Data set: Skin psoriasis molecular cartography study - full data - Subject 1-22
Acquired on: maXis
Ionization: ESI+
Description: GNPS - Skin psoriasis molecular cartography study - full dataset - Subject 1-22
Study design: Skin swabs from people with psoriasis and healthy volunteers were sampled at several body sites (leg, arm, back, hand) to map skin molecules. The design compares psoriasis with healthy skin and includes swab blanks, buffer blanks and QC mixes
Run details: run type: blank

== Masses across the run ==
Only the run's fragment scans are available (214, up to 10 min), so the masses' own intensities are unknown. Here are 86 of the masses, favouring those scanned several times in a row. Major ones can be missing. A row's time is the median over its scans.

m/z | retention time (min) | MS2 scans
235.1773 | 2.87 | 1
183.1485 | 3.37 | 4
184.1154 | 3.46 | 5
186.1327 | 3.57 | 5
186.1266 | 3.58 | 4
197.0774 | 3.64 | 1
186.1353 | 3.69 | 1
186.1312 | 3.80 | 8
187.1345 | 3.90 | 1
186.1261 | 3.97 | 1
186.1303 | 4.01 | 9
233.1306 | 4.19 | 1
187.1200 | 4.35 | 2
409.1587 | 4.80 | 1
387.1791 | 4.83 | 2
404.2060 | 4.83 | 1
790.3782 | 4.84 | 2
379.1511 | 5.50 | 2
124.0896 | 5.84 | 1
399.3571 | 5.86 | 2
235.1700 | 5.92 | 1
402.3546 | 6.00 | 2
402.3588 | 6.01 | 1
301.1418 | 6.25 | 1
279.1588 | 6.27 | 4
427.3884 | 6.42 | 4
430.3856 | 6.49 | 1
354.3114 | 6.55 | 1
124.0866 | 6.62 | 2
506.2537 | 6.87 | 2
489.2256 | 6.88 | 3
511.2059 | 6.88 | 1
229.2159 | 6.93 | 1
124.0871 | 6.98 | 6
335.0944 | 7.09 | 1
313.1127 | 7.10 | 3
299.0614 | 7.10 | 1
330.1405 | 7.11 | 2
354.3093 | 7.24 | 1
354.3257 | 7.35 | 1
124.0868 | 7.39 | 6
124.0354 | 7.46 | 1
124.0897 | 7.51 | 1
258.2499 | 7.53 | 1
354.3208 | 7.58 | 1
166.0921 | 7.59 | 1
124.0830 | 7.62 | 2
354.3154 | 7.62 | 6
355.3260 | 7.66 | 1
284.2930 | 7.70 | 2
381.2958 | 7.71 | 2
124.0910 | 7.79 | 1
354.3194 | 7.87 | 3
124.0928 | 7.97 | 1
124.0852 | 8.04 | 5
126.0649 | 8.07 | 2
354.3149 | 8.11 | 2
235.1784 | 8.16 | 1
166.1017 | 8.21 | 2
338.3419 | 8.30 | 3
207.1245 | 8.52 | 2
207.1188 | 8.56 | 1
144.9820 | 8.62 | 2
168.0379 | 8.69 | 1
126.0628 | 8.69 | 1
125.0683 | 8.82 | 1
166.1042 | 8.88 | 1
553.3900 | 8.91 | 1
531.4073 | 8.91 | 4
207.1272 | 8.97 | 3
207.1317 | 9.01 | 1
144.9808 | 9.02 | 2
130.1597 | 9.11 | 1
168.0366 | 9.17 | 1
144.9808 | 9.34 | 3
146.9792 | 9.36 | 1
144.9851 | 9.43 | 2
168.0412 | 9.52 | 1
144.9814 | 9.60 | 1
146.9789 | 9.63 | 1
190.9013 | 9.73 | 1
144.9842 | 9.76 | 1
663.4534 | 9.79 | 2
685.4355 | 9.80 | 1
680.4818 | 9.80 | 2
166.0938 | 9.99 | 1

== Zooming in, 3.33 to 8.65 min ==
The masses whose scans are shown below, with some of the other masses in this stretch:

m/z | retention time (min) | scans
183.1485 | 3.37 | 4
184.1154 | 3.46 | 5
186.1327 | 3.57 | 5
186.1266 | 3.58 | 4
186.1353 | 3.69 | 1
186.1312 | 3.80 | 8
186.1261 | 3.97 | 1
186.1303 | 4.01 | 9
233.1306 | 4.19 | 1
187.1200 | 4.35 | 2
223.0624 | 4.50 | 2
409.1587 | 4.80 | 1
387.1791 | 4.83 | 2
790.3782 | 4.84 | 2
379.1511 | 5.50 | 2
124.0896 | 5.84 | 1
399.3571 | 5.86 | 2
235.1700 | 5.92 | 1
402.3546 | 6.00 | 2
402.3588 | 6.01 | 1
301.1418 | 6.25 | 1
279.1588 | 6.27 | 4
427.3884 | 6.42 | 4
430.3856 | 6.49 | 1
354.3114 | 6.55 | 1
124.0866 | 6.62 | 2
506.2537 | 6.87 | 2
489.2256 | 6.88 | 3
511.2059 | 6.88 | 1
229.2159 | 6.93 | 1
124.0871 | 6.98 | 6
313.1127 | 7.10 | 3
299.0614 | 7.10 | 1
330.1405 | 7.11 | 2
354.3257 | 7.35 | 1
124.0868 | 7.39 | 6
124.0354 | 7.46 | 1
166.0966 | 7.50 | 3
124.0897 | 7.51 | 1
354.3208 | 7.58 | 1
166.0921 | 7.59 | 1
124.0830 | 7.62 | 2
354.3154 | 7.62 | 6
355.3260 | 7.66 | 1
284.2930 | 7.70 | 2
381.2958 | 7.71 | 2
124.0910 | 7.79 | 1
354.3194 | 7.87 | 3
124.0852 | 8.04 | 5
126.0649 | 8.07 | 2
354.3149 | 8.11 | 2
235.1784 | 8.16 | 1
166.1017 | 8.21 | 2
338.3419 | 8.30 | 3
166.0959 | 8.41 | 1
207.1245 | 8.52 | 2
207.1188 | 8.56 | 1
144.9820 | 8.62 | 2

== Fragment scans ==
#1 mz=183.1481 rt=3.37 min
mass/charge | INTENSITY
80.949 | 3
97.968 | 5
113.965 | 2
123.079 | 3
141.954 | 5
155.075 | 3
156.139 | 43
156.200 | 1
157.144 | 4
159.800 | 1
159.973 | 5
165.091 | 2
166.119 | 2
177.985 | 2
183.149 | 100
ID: Ion C10H19N2O+, likely [M+H]+ of C10H18N2O; structure open. (p = 0.89).
Peak assignments: 123.079 = C8H11O+ loss of C2H8N2 | 156.139 = C9H18NO+ loss of HCN | 183.149 = C10H19N2O+ (precursor)

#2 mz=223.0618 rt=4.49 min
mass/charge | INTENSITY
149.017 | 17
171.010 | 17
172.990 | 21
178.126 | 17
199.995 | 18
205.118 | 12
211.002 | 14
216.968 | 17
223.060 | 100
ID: Best ion formula, uncertain: C11H11O5+. This scan alone may not settle the call.

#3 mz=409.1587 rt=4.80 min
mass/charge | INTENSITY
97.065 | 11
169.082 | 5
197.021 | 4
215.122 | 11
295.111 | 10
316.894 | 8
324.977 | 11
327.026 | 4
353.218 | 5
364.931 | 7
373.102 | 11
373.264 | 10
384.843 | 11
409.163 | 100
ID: Best ion formula, uncertain: C22H26NaO6+. Another ion of the same compound would help confirm this.

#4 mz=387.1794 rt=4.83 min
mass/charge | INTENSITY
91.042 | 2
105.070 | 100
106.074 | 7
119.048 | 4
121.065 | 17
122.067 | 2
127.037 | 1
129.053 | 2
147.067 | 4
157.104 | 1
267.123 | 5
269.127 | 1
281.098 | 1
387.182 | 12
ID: Tentatively Cc1ccc(C2OC3COC(c4ccc(C)cc4)OC3C(C(O)CO)O2)cc1 (C22H26O6, [M+H]+). (p = 0.50).
Peak assignments: 105.070 = C8H9+ | 121.065 = C8H9O+ | 267.123 = C14H19O5+ loss of C8H8O | 387.182 = C22H27O6+ (precursor)
Candidates for C22H26O6 [M+H]+, with the chance of each: Cc1ccc(C2OC3COC(c4ccc(C)cc4)OC3C(C(O)CO)O2)cc1 (0.50) | Cc1ccc(C2OCC(C3OC(c4ccc(C)cc4)OC3C(O)CO)O2)cc1 (0.05) | Cc1ccc(C2OCC(C(O)C(O)C3COC(c4ccc(C)cc4)O3)O2)cc1 (0.04) | not listed (0.41)

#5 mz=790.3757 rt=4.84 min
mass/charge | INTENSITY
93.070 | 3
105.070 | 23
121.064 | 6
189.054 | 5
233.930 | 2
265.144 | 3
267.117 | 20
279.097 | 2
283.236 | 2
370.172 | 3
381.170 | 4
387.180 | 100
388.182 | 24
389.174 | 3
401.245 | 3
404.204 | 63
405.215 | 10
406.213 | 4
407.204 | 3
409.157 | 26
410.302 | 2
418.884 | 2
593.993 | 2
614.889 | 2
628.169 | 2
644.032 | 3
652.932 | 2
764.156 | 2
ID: Comes out with scan 4, and the two masses fit one molecule, C22H26O6, as [M+H]+ there and [2M+NH4]+ here. That would make the ion C44H56NO12+.
Peak assignments: 105.070 = C8H9+ | 121.064 = C8H9O+ | 189.054 = C11H9O3+ | 267.117 = C21H15+ | 387.180 = C22H27O6+ | 405.215 = C22H31NO6+• | 409.157 = C31H21O+

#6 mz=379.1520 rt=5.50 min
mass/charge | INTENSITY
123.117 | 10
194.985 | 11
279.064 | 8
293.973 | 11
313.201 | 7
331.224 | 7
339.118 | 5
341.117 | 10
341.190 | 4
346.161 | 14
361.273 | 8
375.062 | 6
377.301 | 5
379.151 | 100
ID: Composition C21H24NaO5+; not identified further. Another ion of the same compound would help confirm this.

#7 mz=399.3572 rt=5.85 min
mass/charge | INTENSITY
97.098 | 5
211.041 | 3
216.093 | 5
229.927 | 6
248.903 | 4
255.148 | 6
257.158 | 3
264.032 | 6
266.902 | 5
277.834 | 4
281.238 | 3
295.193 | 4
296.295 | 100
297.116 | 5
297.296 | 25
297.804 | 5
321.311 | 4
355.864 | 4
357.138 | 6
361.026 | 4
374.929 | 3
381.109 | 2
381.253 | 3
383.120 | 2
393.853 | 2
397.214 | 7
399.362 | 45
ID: Ion C23H47N2O3+, likely [M+H]+ of C23H46N2O3; structure open. (p = 0.70). Class: Carboxylic acids and derivatives.
Peak assignments: 296.295 = C19H38NO+ loss of C4H9NO2 | 399.362 = C23H47N2O3+ (precursor)
Candidates for C23H46N2O3 [M+H]+, with the chance of each: pendecamaine, CCCCCCCCCCCCCCCC(=O)NCCC[N+](C)(C)CC(=O)[O-] (0.46) | not listed (0.54)

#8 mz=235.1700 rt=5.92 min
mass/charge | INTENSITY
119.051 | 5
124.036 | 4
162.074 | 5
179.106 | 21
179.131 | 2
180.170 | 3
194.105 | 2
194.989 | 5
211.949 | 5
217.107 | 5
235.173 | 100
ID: Tentative formulas, best first: C15H23O2+, score 0.08.

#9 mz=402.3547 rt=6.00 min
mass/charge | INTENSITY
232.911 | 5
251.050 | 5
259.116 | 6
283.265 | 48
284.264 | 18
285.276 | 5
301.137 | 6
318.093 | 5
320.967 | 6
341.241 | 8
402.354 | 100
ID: Composition C23H48NO4+; not identified further. This scan alone may not settle the call.

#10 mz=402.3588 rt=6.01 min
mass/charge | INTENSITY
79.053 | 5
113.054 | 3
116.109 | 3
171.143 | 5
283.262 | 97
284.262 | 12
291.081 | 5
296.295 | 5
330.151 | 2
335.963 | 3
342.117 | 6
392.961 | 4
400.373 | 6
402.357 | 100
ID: Composition C23H48NO4+; not identified further. This scan alone may not settle the call. (p = 0.92).
Peak assignments: 79.053 = C6H7+ | 283.262 = C18H35O2+ loss of C5H13NO2 | 296.295 = C19H38NO+ loss of C4H10O3 | 402.357 = C23H48NO4+ (precursor)

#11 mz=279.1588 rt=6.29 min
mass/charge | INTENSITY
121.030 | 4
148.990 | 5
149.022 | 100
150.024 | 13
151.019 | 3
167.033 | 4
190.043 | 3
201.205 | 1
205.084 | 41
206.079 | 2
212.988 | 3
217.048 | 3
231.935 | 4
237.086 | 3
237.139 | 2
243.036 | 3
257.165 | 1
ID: Ion C16H23O4+, likely [M+H]+ of C16H22O4; structure open. (p = 0.82). Class: Benzene and substituted derivatives. This scan alone may not settle the call.
Peak assignments: 149.022 = C8H5O3+ loss of C8H18O

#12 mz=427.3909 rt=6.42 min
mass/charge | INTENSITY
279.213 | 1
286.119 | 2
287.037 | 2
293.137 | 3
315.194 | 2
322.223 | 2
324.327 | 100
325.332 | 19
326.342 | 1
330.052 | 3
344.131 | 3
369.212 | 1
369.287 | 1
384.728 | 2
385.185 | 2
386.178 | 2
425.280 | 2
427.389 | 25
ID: Best ion formula, uncertain: C25H51N2O3+. This scan alone may not settle the call. (p = 0.89).
Peak assignments: 324.327 = C21H42NO+ loss of C4H9NO2 | 427.389 = C25H51N2O3+ (precursor)
Candidates for C25H50N2O3 [M+H]+, with the chance of each: carboxymethyl-dimethyl-[3-(octadecanoylamino)propyl]azanium, CCCCCCCCCCCCCCCCCC(=O)NCCC[N+](C)(C)CC(=O)[O-] (0.35) | CC(C)CCCCCCCCCCCCCCC(=O)NCCC[N+](C)(C)CC(=O)[O-] (0.06) | not listed (0.59)

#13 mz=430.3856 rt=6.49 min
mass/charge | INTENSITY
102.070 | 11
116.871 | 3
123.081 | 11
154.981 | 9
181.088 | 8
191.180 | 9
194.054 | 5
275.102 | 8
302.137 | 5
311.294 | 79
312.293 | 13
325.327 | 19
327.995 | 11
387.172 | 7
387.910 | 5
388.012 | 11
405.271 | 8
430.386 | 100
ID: Best ion formula, uncertain: C25H52NO4+. This scan alone may not settle the call. (p = 0.81).
Peak assignments: 123.081 = C8H11O+ | 191.180 = C14H23+ | 311.294 = C20H39O2+ loss of C5H13NO2 | 430.386 = C25H52NO4+ (precursor)

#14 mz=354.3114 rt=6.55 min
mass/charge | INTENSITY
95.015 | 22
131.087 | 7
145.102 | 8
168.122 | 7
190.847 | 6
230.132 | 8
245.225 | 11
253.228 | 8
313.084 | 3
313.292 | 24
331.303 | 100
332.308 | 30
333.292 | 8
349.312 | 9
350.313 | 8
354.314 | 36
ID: Composition C23H41NNa+; not identified further. Another ion of the same compound would help confirm this. Much of the strong signal is not assigned to this ion.

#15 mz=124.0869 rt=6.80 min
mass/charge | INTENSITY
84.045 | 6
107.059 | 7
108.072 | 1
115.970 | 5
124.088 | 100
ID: Ion C6H10N3+, likely [M+H]+ of C6H9N3; structure open.

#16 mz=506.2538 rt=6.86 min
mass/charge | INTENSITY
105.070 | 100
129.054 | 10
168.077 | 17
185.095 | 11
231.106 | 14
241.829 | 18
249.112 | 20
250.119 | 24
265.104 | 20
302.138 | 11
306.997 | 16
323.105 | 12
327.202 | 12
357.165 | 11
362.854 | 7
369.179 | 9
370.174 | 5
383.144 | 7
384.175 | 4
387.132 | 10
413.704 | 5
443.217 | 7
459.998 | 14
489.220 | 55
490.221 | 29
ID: Composition C30H36NO6+; not identified further. This scan alone may not settle the call. (p = 0.91).
Peak assignments: 105.070 = C8H9+ | 129.054 = C6H9O3+ | 168.077 = C9H12O3+• | 185.095 = C13H13O+ | 231.106 = C17H13N+• | 249.112 = C14H17O4+ | 250.119 = C14H18O4+• | 302.138 = C17H20NO4+ | 327.202 = C17H29NO5+• | 357.165 = C28H21+ | 490.221 = C29H32NO6+ loss of CH4

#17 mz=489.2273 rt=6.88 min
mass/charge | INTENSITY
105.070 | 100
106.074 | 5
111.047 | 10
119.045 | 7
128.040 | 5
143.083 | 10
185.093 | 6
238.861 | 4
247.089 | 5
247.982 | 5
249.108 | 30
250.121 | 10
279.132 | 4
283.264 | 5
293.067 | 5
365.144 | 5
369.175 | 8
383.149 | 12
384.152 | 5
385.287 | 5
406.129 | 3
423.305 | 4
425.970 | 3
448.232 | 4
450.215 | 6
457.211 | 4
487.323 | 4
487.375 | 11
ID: Best ion formula, uncertain: C30H33O6+. Another ion of the same compound would help confirm this. (p = 0.78).
Peak assignments: 105.070 = C8H9+ | 250.121 = C14H18O4+• | 383.149 = C22H23O6+ loss of C8H10

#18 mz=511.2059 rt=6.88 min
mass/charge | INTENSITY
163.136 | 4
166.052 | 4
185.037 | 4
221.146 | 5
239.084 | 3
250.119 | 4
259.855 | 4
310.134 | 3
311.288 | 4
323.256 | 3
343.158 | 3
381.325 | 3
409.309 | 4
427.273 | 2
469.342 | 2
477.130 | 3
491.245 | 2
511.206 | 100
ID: Best ion formula, uncertain: C30H32NaO6+. Another ion of the same compound would help confirm this.

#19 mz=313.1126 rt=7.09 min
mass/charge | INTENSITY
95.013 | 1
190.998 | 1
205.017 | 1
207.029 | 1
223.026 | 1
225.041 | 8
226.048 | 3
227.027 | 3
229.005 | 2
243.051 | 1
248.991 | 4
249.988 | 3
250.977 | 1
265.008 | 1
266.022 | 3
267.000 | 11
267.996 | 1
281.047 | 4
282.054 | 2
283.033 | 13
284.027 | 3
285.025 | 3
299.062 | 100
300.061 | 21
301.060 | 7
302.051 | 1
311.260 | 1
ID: Reads as siloxane background ion. (p = 0.95)

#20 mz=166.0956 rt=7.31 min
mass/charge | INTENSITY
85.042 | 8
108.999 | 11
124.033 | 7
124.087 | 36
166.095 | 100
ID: Best ion formula, uncertain: C6H13N3NaO+. This scan alone may not settle the call. (p = 0.61).
Peak assignments: 124.087 = C6H10N3+ | 166.095 = C6H13N3NaO+ (precursor)

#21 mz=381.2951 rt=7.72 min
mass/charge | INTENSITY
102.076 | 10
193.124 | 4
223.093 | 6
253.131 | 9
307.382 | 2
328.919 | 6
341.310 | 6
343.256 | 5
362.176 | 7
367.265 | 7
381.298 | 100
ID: Best ion formula, uncertain: C21H42NaO4+. Another ion of the same compound would help confirm this.

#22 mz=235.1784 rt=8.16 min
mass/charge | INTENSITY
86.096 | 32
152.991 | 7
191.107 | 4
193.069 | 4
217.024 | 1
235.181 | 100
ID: Ion C14H23N2O+, likely [M+H]+ of C14H22N2O; structure open. This scan alone may not settle the call. (p = 0.85).
Peak assignments: 86.096 = C5H12N+ loss of C9H11NO | 235.181 = C14H23N2O+ (precursor)

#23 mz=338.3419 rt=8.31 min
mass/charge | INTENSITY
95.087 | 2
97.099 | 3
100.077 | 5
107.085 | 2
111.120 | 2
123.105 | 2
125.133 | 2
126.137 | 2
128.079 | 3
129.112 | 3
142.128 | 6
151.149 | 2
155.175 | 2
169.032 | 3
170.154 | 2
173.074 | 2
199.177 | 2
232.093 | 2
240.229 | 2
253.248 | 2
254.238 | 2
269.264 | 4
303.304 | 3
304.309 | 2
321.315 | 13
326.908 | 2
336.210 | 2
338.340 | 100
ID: Probably FA 22:1 amide, C22H43NO, as [M+H]+.

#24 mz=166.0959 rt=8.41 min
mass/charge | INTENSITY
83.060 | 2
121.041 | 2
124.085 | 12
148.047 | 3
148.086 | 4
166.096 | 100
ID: Mass differences fit H2O to 148.086, C2H2O to 124.085. Small ions: 83.060 C4H7N2+.

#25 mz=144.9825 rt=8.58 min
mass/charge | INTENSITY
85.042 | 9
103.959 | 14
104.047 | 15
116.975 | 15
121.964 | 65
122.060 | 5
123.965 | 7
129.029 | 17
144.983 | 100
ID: Best ion formula, uncertain: C5H2N2NaS+.

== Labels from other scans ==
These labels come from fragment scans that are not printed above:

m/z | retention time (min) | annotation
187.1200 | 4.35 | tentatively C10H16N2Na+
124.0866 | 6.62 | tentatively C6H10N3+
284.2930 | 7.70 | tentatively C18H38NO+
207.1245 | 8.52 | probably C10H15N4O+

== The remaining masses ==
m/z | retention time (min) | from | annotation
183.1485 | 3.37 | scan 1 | probably C10H18N2O [M+H]+
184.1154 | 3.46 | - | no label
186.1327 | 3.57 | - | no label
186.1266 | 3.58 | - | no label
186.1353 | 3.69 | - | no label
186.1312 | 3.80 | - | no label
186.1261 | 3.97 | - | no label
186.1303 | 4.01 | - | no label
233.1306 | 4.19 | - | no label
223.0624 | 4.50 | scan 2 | tentatively C11H11O5+
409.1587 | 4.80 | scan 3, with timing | probably [M+Na]+ of the molecule that gives 387.1791 (C22H26O6)
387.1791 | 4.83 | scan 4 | tentatively Cc1ccc(C2OC3COC(c4ccc(C)cc4)OC3C(C(O)CO)O2)cc1, C22H26O6 [M+H]+
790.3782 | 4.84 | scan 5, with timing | probably [2M+NH4]+ of the molecule that gives 387.1791 (C22H26O6)
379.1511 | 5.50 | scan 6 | probably C21H24NaO5+
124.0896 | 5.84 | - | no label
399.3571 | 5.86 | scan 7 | probably C23H46N2O3 [M+H]+
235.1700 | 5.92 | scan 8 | no label
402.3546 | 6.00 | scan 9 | probably C23H48NO4+
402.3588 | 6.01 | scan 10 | probably C23H48NO4+
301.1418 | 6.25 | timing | probably [M+Na]+ of the molecule that gives 279.1588 (C16H22O4)
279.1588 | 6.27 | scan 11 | probably C16H22O4 [M+H]+
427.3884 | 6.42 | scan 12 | tentatively C25H51N2O3+
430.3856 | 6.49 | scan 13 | tentatively C25H52NO4+
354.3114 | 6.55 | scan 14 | probably C23H41NNa+ (the spectrum may be mixed)
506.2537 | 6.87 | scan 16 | probably C30H36NO6+
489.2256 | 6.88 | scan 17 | tentatively C30H33O6+
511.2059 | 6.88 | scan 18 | tentatively C30H32NaO6+
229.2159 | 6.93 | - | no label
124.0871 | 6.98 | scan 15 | probably C6H9N3 [M+H]+
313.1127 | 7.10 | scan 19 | probably a siloxane background ion
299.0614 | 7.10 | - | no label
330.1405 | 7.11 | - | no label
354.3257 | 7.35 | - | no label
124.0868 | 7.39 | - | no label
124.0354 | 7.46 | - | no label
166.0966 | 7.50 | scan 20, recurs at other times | tentatively C6H13N3NaO+ (perhaps background, or a peak's tail)
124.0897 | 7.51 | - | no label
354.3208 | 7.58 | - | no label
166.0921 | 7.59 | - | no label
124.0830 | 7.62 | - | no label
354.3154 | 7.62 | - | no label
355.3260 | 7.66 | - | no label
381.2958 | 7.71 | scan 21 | tentatively C21H42NaO4+
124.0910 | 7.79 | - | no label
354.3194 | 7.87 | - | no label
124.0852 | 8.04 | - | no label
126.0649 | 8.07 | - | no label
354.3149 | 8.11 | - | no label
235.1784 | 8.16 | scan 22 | probably C14H22N2O [M+H]+
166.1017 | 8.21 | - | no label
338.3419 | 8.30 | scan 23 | likely FA 22:1 amide, C22H43NO [M+H]+, usually a lab contaminant
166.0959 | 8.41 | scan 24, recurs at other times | no label (perhaps background, or a peak's tail)
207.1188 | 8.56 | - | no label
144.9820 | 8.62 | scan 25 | tentatively C5H2N2NaS+

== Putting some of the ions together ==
- At 4.83 min, 3 masses probably come from one molecule, tentatively Cc1ccc(C2OC3COC(c4ccc(C)cc4)OC3C(C(O)CO)O2)cc1 (C22H26O6): 387.1791 [M+H]+, 409.1587 [M+Na]+ and 790.3782 [2M+NH4]+.
- At 6.27 min, 2 masses probably come from one molecule, C16H22O4: 279.1588 [M+H]+ and 301.1418 [M+Na]+.